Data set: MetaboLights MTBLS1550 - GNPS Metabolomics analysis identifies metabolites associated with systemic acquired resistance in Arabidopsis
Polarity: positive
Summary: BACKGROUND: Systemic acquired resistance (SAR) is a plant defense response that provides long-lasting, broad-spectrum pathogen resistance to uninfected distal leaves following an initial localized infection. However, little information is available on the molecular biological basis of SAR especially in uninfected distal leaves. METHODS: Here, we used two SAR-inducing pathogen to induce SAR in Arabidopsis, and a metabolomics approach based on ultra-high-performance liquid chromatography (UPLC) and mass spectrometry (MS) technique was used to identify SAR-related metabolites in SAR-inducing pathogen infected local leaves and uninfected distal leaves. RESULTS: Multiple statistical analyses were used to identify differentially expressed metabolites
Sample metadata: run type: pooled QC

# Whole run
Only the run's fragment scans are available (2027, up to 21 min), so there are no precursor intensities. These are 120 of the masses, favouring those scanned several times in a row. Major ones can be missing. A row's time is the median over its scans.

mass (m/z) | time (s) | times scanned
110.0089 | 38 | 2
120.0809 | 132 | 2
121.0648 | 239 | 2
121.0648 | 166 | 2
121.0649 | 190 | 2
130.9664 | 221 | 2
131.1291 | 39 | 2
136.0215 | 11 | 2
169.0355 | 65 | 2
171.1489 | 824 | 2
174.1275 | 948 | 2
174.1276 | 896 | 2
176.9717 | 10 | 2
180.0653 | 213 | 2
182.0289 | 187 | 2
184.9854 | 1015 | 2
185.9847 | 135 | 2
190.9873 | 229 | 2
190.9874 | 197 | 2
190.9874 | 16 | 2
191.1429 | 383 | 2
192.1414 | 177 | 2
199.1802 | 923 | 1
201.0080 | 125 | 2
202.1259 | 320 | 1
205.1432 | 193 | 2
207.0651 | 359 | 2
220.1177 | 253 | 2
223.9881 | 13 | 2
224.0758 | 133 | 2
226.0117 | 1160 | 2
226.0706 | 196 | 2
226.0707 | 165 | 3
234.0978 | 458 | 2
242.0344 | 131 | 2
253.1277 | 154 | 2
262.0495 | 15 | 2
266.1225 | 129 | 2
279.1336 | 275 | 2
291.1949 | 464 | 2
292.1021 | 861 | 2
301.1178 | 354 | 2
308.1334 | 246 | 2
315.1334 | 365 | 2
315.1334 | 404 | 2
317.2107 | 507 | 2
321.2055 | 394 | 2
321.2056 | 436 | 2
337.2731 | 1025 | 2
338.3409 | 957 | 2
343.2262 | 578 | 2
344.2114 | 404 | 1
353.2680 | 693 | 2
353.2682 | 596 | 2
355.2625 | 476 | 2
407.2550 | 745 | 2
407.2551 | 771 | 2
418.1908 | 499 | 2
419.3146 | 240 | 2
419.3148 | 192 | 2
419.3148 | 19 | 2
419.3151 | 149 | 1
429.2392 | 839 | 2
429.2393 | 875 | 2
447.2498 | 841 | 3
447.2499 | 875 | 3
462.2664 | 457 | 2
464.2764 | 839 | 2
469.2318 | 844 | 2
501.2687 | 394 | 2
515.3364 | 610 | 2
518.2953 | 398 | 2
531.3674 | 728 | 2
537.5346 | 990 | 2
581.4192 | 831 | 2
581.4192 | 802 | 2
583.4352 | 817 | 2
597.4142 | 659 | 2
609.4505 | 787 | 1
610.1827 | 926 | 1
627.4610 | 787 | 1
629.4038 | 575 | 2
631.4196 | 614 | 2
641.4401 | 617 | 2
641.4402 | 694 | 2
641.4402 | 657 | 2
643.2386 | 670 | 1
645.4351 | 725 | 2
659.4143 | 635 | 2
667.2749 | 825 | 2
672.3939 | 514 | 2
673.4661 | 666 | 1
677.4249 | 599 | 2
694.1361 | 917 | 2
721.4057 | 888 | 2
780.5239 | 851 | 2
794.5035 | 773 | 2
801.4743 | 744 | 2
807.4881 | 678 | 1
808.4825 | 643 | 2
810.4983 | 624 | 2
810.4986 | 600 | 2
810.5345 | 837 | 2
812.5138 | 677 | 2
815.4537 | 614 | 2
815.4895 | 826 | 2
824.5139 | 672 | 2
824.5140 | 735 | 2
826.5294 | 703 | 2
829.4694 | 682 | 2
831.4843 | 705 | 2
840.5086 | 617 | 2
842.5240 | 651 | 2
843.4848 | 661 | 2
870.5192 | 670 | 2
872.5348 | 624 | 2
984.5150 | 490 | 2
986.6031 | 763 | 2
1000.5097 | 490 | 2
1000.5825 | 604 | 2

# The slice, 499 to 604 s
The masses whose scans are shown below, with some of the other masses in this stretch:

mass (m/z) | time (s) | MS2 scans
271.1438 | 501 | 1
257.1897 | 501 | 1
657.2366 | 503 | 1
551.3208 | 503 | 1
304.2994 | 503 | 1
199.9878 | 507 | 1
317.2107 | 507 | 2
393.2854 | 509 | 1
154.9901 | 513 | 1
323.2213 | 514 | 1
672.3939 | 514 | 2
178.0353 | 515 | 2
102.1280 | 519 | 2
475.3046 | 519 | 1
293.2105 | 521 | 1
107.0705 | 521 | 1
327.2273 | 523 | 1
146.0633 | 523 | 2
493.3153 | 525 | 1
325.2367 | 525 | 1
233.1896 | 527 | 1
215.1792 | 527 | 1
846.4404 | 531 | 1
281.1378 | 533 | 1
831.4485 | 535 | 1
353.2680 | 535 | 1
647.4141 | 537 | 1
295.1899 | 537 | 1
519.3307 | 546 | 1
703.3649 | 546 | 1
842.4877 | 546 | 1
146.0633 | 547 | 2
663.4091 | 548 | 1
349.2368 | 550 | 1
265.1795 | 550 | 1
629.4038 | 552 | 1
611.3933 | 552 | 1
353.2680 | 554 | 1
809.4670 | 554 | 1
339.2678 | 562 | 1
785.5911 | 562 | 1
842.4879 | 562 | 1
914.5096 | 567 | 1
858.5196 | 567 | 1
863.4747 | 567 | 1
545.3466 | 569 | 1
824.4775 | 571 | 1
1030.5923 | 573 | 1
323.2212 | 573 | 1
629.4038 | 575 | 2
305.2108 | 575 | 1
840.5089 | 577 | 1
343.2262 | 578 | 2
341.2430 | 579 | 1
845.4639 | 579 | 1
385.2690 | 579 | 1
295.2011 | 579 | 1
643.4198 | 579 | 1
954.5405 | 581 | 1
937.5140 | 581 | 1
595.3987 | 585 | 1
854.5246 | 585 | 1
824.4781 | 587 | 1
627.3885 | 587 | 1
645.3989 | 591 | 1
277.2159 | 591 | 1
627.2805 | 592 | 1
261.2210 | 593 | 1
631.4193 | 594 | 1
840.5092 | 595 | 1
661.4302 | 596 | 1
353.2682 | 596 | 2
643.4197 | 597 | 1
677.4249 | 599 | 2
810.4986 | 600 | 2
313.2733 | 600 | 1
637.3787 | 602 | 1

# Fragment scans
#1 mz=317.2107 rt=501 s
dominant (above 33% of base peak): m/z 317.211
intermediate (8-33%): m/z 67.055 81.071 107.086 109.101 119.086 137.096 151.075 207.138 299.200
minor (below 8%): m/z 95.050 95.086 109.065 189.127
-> Likely formula C20H28O3 ([M+H]+, ion C20H29O3+).
Peak formulas, by exact mass: m/z 67.055 C5H7+; m/z 81.071 C6H9+; m/z 95.050 C6H7O+; m/z 95.086 C7H11+; m/z 107.086 C8H11+; m/z 109.065 C7H9O+; m/z 109.101 C8H13+; m/z 119.086 C9H11+; m/z 137.096 C9H13O+; m/z 151.075 C9H11O2+; m/z 189.127 C13H17O+; m/z 207.138 C13H19O2+; m/z 317.211 C20H29O3+ precursor
Candidates for C20H28O3 [M+H]+, with the chance of each: hydroxyretinoate, CC(C=CC1=C(C)C(O)CCC1(C)C)=CC=CC(C)=CC(=O)O 0.18; CC(C=CC1=C(C)C(=O)C(O)CC1(C)C)=CC=CC(C)=CCO 0.07; CC(C=CC=C(C)C=CC(=O)C1(C)CC(O)CC1(C)C)=CC=O 0.05; CC(C=CC=C(C)C=CC12OC1(C)CC(O)CC2(C)C)=CC=O (in silico) 0.03; something else 0.67

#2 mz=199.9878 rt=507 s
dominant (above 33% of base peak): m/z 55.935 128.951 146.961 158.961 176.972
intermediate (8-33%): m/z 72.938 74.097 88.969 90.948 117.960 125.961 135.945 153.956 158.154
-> Reads as inorganic or metal-containing ion.

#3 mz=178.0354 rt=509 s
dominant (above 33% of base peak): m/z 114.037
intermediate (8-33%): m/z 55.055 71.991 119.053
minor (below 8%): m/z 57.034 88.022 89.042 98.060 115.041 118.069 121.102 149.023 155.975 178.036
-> Neutral formula C6H11NOS2 ([M+H]+); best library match sulforaphane, SMILES C[S+]([O-])CCCCN=C=S.
Peak formulas, by exact mass: m/z 55.055 C4H7+; m/z 71.991 C2H2NS+; m/z 114.037 C5H8NS+ (*CCCCN=C=S); m/z 118.069 C5H12NS+; m/z 119.053 C5H11OS+ (*CCCC[S+](C)[O-]); m/z 178.036 C6H12NOS2+ precursor

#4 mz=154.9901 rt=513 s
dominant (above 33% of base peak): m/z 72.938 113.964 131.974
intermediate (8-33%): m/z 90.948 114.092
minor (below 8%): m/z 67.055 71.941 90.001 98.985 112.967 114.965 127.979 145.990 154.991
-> Reads as inorganic or metal-containing ion.

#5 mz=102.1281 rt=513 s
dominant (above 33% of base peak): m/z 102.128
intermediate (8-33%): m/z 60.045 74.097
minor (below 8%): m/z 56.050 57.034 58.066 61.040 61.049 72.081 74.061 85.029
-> [M+H]+ of C6H15N, probably Triethylamine, CCN(CC)CC. Class: Organonitrogen compounds.
Peak formulas, by exact mass: m/z 58.066 C3H8N+; m/z 72.081 C4H10N+; m/z 74.097 C4H12N+; m/z 102.128 C6H16N+ precursor
Candidates for C6H15N [M+H]+, with the chance of each: Triethylamine, CCN(CC)CC 0.81; something else 0.19

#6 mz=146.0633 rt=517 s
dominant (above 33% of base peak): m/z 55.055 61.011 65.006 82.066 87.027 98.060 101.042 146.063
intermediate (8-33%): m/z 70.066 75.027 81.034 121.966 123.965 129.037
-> Tentatively 5-methylsulfinylpentyl nitrile, C[S+]([O-])CCCCC#N (C6H11NOS, [M+H]+).
Peak formulas, by exact mass: m/z 55.055 C4H7+; m/z 61.011 C2H5S+; m/z 65.006 CH5OS+; m/z 70.066 C4H8N+; m/z 75.027 C3H7S+; m/z 81.034 C5H5O+; m/z 82.066 C5H8N+; m/z 87.027 C4H7S+; m/z 98.060 C5H8NO+; m/z 101.042 C5H9S+; m/z 129.037 C6H9OS+; m/z 146.063 C6H12NOS+ precursor
Candidates for C6H11NOS [M+H]+, with the chance of each: 5-methylsulfinylpentyl nitrile, C[S+]([O-])CCCCC#N 0.54; something else 0.46

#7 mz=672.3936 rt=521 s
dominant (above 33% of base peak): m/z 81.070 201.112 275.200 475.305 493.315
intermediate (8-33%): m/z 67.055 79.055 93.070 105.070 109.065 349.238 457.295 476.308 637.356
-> Fragments with one fitting formula: 109.065 C7H9O+, 105.070 C8H9+, 93.070 C7H9+, 81.070 C6H9+, 79.055 C6H7+, 67.055 C5H7+.

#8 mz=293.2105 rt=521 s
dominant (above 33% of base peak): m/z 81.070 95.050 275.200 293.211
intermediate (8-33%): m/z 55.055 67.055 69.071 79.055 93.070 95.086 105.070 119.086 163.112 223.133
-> Composition C18H29O3+; not identified further.
Peak formulas, by exact mass: m/z 55.055 C4H7+; m/z 67.055 C5H7+; m/z 69.071 C5H9+; m/z 79.055 C6H7+; m/z 81.070 C6H9+; m/z 93.070 C7H9+; m/z 95.050 C6H7O+; m/z 95.086 C7H11+; m/z 105.070 C8H9+; m/z 119.086 C9H11+; m/z 163.112 C11H15O+; m/z 223.133 C13H19O3+; m/z 293.211 C18H29O3+ precursor

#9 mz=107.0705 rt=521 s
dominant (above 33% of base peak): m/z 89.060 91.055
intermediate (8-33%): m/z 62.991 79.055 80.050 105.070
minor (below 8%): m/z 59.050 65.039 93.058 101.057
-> [M+H]+ of C4H10O3, probably Diethylene glycol, OCCOCCO.

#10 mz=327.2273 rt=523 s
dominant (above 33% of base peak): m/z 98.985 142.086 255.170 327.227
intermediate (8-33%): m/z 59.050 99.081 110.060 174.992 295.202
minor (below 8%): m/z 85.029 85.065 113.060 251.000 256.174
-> Mass differences fit CH4O to 295.202. Fragments with one fitting formula: 142.086 C7H12NO2+, 113.060 C6H9O2+, 110.060 C6H8NO+, 99.081 C6H11O+, 85.065 C5H9O+.

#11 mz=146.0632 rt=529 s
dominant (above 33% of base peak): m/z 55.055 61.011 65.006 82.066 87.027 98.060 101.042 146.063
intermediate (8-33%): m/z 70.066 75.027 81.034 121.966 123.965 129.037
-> Tentatively 5-methylsulfinylpentyl nitrile, C[S+]([O-])CCCCC#N (C6H11NOS, [M+H]+).
Peak formulas, by exact mass: m/z 55.055 C4H7+; m/z 61.011 C2H5S+; m/z 65.006 CH5OS+; m/z 70.066 C4H8N+; m/z 75.027 C3H7S+; m/z 81.034 C5H5O+; m/z 82.066 C5H8N+; m/z 87.027 C4H7S+; m/z 98.060 C5H8NO+; m/z 101.042 C5H9S+; m/z 129.037 C6H9OS+; m/z 146.063 C6H12NOS+ precursor
Candidates for C6H11NOS [M+H]+, with the chance of each: 5-methylsulfinylpentyl nitrile, C[S+]([O-])CCCCC#N 0.54; something else 0.46

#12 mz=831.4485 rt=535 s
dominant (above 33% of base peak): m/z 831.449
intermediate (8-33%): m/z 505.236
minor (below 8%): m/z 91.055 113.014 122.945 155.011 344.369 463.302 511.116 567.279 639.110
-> Best ion formula, uncertain: C43H68NaO14+. A better scan would help confirm this.

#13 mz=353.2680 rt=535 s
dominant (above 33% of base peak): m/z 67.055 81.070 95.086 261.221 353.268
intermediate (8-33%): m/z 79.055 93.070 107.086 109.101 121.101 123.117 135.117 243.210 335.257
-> Composition C21H37O4+; not identified further. Class: Fatty Acyls.
Peak formulas, by exact mass: m/z 67.055 C5H7+; m/z 79.055 C6H7+; m/z 81.070 C6H9+; m/z 93.070 C7H9+; m/z 95.086 C7H11+; m/z 107.086 C8H11+; m/z 109.101 C8H13+; m/z 121.101 C9H13+; m/z 123.117 C9H15+; m/z 135.117 C10H15+; m/z 243.210 C18H27+; m/z 353.268 C21H37O4+ precursor

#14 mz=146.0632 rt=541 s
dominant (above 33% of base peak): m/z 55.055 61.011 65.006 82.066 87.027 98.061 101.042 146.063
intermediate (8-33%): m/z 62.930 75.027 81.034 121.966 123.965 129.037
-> Tentatively 5-methylsulfinylpentyl nitrile, C[S+]([O-])CCCCC#N (C6H11NOS, [M+H]+).
Peak formulas, by exact mass: m/z 55.055 C4H7+; m/z 61.011 C2H5S+; m/z 65.006 CH5OS+; m/z 75.027 C3H7S+; m/z 81.034 C5H5O+; m/z 82.066 C5H8N+; m/z 87.027 C4H7S+; m/z 98.061 C5H8NO+; m/z 101.042 C5H9S+; m/z 129.037 C6H9OS+; m/z 146.063 C6H12NOS+ precursor
Candidates for C6H11NOS [M+H]+, with the chance of each: 5-methylsulfinylpentyl nitrile, C[S+]([O-])CCCCC#N 0.54; something else 0.46

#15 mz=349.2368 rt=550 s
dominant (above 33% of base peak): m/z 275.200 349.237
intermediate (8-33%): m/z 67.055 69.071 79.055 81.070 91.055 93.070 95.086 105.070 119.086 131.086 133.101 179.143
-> Composition C21H33O4+; not identified further.
Peak formulas, by exact mass: m/z 67.055 C5H7+; m/z 69.071 C5H9+; m/z 79.055 C6H7+; m/z 81.070 C6H9+; m/z 91.055 C7H7+; m/z 93.070 C7H9+; m/z 95.086 C7H11+; m/z 105.070 C8H9+; m/z 119.086 C9H11+; m/z 131.086 C10H11+; m/z 133.101 C10H13+; m/z 179.143 C12H19O+; m/z 349.237 C21H33O4+ precursor
Candidates for C21H34O5 [M+H-H2O]+, with the chance of each: CCC=CCC1C(=O)C=CC1CCCCCCCC(=O)OCC(O)CO 0.21; something else 0.79

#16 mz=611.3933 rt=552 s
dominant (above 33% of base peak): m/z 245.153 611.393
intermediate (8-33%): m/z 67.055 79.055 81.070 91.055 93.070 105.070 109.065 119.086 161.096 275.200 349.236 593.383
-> Best ion formula, uncertain: C37H55O7+.
Peak formulas, by exact mass: m/z 67.055 C5H7+; m/z 79.055 C6H7+; m/z 81.070 C6H9+; m/z 91.055 C7H7+; m/z 93.070 C7H9+; m/z 105.070 C8H9+; m/z 109.065 C7H9O+; m/z 119.086 C9H11+; m/z 161.096 C11H13O+; m/z 245.153 C16H21O2+; m/z 275.200 C18H27O2+; m/z 593.383 C37H53O6+; m/z 611.393 C37H55O7+ precursor

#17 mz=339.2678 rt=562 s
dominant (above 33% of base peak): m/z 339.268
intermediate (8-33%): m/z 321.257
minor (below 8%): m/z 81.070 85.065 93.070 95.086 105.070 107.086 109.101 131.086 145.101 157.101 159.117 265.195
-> Composition C24H35O+; not identified further.
Peak formulas, by exact mass: m/z 81.070 C6H9+; m/z 85.065 C5H9O+; m/z 93.070 C7H9+; m/z 95.086 C7H11+; m/z 105.070 C8H9+; m/z 107.086 C8H11+; m/z 109.101 C8H13+; m/z 131.086 C10H11+; m/z 145.101 C11H13+; m/z 157.101 C12H13+; m/z 159.117 C12H15+; m/z 265.195 C20H25+; m/z 339.268 C24H35O+ precursor

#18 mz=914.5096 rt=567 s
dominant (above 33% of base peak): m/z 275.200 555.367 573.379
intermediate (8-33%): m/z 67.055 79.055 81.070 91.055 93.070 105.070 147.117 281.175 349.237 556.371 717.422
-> Likely formula C46H72O17 ([M+NH4]+, ion C46H76NO17+).
Peak formulas, by exact mass: m/z 67.055 C5H7+; m/z 79.055 C6H7+; m/z 81.070 C6H9+; m/z 91.055 C7H7+; m/z 93.070 C7H9+; m/z 105.070 C8H9+; m/z 147.117 C11H15+; m/z 281.175 C16H25O4+; m/z 349.237 C21H33O4+; m/z 573.379 C34H53O7+; m/z 717.422 C40H61O11+

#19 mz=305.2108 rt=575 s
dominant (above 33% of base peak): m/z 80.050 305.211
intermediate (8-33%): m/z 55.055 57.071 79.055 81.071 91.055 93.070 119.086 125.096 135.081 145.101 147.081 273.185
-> Composition C19H29O3+; not identified further.
Peak formulas, by exact mass: m/z 55.055 C4H7+; m/z 57.071 C4H9+; m/z 79.055 C6H7+; m/z 81.071 C6H9+; m/z 91.055 C7H7+; m/z 93.070 C7H9+; m/z 119.086 C9H11+; m/z 125.096 C8H13O+; m/z 135.081 C9H11O+; m/z 145.101 C11H13+; m/z 147.081 C10H11O+; m/z 273.185 C18H25O2+; m/z 305.211 C19H29O3+ precursor

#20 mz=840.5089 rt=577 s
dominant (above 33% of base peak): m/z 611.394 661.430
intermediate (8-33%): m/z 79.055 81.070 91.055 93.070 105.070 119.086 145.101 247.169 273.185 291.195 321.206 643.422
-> Likely formula C44H70O14 ([M+NH4]+, ion C44H74NO14+).
Peak formulas, by exact mass: m/z 79.055 C6H7+; m/z 81.070 C6H9+; m/z 91.055 C7H7+; m/z 93.070 C7H9+; m/z 105.070 C8H9+; m/z 119.086 C9H11+; m/z 145.101 C11H13+; m/z 247.169 C16H23O2+; m/z 273.185 C18H25O2+; m/z 321.206 C19H29O4+; m/z 643.422 C38H59O8+

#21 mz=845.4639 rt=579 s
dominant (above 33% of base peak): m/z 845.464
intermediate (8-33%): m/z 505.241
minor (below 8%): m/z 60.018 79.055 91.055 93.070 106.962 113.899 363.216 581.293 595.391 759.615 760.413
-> Elutes with scan 20, and together they fit one molecule, C44H70O14, as [M+NH4]+ there and [M+Na]+ here. The ion is then C44H70NaO14+.
Peak formulas, by exact mass: m/z 79.055 C6H7+; m/z 91.055 C7H7+; m/z 93.070 C7H9+; m/z 363.216 C19H32NaO5+; m/z 505.241 C25H38NaO9+; m/z 581.293 C28H46NaO11+; m/z 845.464 C44H70NaO14+ precursor

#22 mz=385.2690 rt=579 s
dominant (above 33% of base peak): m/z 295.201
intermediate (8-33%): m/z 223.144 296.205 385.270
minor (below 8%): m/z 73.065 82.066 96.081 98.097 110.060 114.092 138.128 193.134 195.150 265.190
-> Candidate ion formulas, none certain: C20H37N2O5+ 0.80. Top candidate: [M+H]+ of C20H36N2O5. If C20H37N2O5+: peaks explained: 295.201 C16H27N2O3+, 223.144 C12H19N2O2+, 193.134 C11H17N2O+.

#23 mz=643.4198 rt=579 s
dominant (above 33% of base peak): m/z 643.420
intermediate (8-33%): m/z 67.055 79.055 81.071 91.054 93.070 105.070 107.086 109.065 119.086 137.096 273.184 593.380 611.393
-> Composition C38H59O8+; not identified further.
Peak formulas, by exact mass: m/z 67.055 C5H7+; m/z 79.055 C6H7+; m/z 81.071 C6H9+; m/z 91.054 C7H7+; m/z 93.070 C7H9+; m/z 105.070 C8H9+; m/z 107.086 C8H11+; m/z 109.065 C7H9O+; m/z 119.086 C9H11+; m/z 137.096 C9H13O+; m/z 643.420 C38H59O8+ precursor

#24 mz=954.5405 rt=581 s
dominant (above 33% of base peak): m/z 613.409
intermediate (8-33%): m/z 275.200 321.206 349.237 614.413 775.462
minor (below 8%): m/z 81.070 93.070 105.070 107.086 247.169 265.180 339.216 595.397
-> Likely formula C49H76O17 ([M+NH4]+, ion C49H80NO17+).

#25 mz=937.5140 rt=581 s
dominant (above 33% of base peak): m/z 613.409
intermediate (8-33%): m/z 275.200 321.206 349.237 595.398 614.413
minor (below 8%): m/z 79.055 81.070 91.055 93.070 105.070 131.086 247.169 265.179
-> Elutes with scan 24, and the two masses fit one molecule, C49H76O17, as [M+NH4]+ there and [M+H]+ here. [M+H]+ of C49H76O17; a weak lead is arabidopside C, CCC=CCC1C(=O)C=CC1CCCCCCCC(=O)OCC(COC1OC(COC2OC(CO)C(O)C(O)C2O)C(O)C(O)C1O)OC(=O)CCCCCC1C=CC(=O)C1CC=CCC or something close to it.
Peak formulas, by exact mass: m/z 79.055 C6H7+; m/z 81.070 C6H9+; m/z 91.055 C7H7+; m/z 93.070 C7H9+; m/z 105.070 C8H9+; m/z 131.086 C10H11+; m/z 247.169 C16H23O2+; m/z 265.179 C16H25O3+; m/z 275.200 C18H27O2+; m/z 321.206 C19H29O4+; m/z 613.409 C37H57O7+
Candidates for C49H76O17 [M+H]+, with the chance of each: arabidopside C, CCC=CCC1C(=O)C=CC1CCCCCCCC(=O)OCC(COC1OC(COC2OC(CO)C(O)C(O)C2O)C(O)C(O)C1O)OC(=O)CCCCCC1C=CC(=O)C1CC=CCC 0.33; CCC=CCC1C(=O)C=CC1CCCCCCCC(=O)OC(COC(=O)CCCCCC1C=CC(=O)C1CC=CCC)COC1OC(COC2OC(CO)C(O)C(O)C2O)C(O)C(O)C1O 0.10; something else 0.57

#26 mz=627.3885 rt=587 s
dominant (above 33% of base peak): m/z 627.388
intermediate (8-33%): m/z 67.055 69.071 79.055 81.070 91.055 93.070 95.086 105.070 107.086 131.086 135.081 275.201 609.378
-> Composition C37H55O8+; not identified further. Another ion of the same compound would help confirm this.
Peak formulas, by exact mass: m/z 67.055 C5H7+; m/z 69.071 C5H9+; m/z 79.055 C6H7+; m/z 81.070 C6H9+; m/z 91.055 C7H7+; m/z 93.070 C7H9+; m/z 95.086 C7H11+; m/z 105.070 C8H9+; m/z 107.086 C8H11+; m/z 131.086 C10H11+; m/z 135.081 C9H11O+; m/z 275.201 C18H27O2+; m/z 609.378 C37H53O7+; m/z 627.388 C37H55O8+ precursor

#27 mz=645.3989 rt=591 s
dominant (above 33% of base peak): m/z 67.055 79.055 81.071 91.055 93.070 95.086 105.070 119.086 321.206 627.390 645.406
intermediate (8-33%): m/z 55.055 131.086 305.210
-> Mass differences fit H2O to 627.390. Fragments with one fitting formula: 131.086 C10H11+, 119.086 C9H11+, 105.070 C8H9+, 95.086 C7H11+, 93.070 C7H9+, 91.055 C7H7+, 81.071 C6H9+, 79.055 C6H7+.

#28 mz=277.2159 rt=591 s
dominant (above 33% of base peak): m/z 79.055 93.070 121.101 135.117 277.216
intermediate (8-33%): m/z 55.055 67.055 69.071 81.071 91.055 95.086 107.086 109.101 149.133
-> Composition C18H29O2+; not identified further.
Peak formulas, by exact mass: m/z 55.055 C4H7+; m/z 67.055 C5H7+; m/z 69.071 C5H9+; m/z 79.055 C6H7+; m/z 81.071 C6H9+; m/z 91.055 C7H7+; m/z 93.070 C7H9+; m/z 95.086 C7H11+; m/z 107.086 C8H11+; m/z 109.101 C8H13+; m/z 121.101 C9H13+; m/z 135.117 C10H15+; m/z 149.133 C11H17+; m/z 277.216 C18H29O2+ precursor

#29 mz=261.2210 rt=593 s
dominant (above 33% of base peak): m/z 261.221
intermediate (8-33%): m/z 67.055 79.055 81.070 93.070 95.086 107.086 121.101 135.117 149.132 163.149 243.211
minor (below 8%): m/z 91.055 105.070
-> Composition C18H29O+; not identified further.
Peak formulas, by exact mass: m/z 67.055 C5H7+; m/z 79.055 C6H7+; m/z 81.070 C6H9+; m/z 91.055 C7H7+; m/z 93.070 C7H9+; m/z 95.086 C7H11+; m/z 105.070 C8H9+; m/z 107.086 C8H11+; m/z 121.101 C9H13+; m/z 135.117 C10H15+; m/z 149.132 C11H17+; m/z 163.149 C12H19+; m/z 243.211 C18H27+; m/z 261.221 C18H29O+ precursor

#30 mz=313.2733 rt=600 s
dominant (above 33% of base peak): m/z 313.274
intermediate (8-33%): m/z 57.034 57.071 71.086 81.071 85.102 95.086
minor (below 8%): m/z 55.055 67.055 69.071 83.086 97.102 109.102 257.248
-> Lipid MG 16:0 (C19H38O4, [M+H-H2O]+); chains and positions are not fixed.
Peak formulas, by exact mass: m/z 55.055 C4H7+; m/z 57.034 C3H5O+; m/z 57.071 C4H9+; m/z 67.055 C5H7+; m/z 69.071 C5H9+; m/z 71.086 C5H11+; m/z 81.071 C6H9+; m/z 83.086 C6H11+; m/z 85.102 C6H13+; m/z 95.086 C7H11+; m/z 97.102 C7H13+; m/z 109.102 C8H13+; m/z 257.248 C16H33O2+; m/z 313.274 C19H37O3+ precursor

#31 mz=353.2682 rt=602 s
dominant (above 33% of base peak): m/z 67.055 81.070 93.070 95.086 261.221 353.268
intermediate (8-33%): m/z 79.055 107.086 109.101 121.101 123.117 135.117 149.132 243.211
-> Lipid MG 18:3 (C21H36O4, [M+H]+); chains and positions are not fixed.
Peak formulas, by exact mass: m/z 67.055 C5H7+; m/z 79.055 C6H7+; m/z 81.070 C6H9+; m/z 93.070 C7H9+; m/z 95.086 C7H11+; m/z 107.086 C8H11+; m/z 109.101 C8H13+; m/z 121.101 C9H13+; m/z 123.117 C9H15+; m/z 135.117 C10H15+; m/z 149.132 C11H17+; m/z 243.211 C18H27+; m/z 261.221 C18H29O+; m/z 353.268 C21H37O4+ precursor

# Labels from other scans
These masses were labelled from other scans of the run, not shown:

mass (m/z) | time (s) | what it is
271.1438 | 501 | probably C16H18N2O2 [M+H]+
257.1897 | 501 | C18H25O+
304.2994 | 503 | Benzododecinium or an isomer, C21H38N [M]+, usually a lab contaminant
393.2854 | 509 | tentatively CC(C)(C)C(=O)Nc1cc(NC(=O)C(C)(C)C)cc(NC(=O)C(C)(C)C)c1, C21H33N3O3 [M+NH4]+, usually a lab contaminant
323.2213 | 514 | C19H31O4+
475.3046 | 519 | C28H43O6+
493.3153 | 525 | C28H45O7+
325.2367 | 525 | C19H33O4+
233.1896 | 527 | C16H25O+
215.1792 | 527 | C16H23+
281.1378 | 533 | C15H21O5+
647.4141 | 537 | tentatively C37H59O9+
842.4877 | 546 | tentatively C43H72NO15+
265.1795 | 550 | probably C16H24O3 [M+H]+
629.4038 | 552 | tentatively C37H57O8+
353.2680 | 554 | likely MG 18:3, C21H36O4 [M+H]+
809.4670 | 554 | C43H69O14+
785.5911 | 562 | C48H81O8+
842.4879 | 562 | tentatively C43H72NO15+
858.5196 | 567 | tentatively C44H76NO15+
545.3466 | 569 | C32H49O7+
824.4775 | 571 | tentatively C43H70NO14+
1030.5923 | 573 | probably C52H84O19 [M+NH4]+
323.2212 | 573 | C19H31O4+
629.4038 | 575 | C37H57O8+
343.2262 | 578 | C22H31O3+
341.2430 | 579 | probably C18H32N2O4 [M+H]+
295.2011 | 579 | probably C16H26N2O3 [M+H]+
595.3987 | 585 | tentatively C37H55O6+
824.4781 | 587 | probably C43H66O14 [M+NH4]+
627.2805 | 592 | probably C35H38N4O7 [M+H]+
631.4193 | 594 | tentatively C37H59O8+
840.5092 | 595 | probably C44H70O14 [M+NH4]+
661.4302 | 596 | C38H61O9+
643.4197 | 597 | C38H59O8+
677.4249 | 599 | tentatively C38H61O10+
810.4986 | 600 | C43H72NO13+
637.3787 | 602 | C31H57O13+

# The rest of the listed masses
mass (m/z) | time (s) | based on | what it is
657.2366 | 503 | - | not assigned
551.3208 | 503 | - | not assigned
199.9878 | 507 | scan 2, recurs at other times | probably an inorganic or metal-containing ion (perhaps background, or a peak's tail)
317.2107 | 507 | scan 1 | probably C20H28O3 [M+H]+
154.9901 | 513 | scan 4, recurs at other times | probably an inorganic or metal-containing ion (perhaps background, or a peak's tail)
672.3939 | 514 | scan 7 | not assigned
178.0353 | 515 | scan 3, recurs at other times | putatively sulforaphane, C6H11NOS2 [M+H]+ (perhaps background, or a peak's tail)
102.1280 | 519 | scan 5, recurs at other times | likely Triethylamine, C6H15N [M+H]+, usually a lab contaminant (perhaps background, or a peak's tail)
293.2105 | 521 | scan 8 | C18H29O3+
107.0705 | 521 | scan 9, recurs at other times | likely Diethylene glycol, C4H10O3 [M+H]+, usually a lab contaminant (perhaps background, or a peak's tail)
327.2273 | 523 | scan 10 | not assigned
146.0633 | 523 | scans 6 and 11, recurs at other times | tentatively 5-methylsulfinylpentyl nitrile, C6H11NOS [M+H]+ (perhaps background, or a peak's tail)
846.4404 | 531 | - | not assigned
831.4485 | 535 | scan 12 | tentatively C43H68NaO14+
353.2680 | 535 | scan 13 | C21H37O4+
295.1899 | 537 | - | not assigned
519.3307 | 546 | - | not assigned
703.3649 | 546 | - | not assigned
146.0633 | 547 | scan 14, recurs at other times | tentatively 5-methylsulfinylpentyl nitrile, C6H11NOS [M+H]+ (perhaps background, or a peak's tail)
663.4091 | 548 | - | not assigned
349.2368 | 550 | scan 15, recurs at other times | C21H33O4+ (perhaps background, or a peak's tail)
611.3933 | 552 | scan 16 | tentatively C37H55O7+
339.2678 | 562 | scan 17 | C24H35O+
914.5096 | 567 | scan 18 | probably C46H72O17 [M+NH4]+
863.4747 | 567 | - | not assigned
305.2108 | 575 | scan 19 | C19H29O3+
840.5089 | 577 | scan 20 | probably C44H70O14 [M+NH4]+
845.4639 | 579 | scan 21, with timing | probably [M+Na]+ of the molecule that gives 840.5089 (C44H70O14)
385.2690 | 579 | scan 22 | not assigned
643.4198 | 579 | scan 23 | C38H59O8+
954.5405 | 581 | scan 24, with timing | probably [M+NH4]+ of the molecule that gives 937.5140 (tentatively arabidopside C or an isomer)
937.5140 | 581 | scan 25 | tentatively arabidopside C or an isomer, C49H76O17 [M+H]+
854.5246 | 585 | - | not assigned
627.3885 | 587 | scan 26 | probably C37H55O8+
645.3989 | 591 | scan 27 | not assigned
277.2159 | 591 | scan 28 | C18H29O2+
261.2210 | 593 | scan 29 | C18H29O+
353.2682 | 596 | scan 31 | MG 18:3, C21H36O4 [M+H]+
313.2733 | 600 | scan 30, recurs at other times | MG 16:0, C19H38O4 [M+H-H2O]+ (perhaps background, or a peak's tail)

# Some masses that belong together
- At 577 s, 2 masses probably come from one molecule, C44H70O14: 840.5089 [M+NH4]+ and 845.4639 [M+Na]+.
- At 581 s, 2 masses probably come from one molecule, tentatively arabidopside C or an isomer (C49H76O17): 937.5140 [M+H]+ and 954.5405 [M+NH4]+.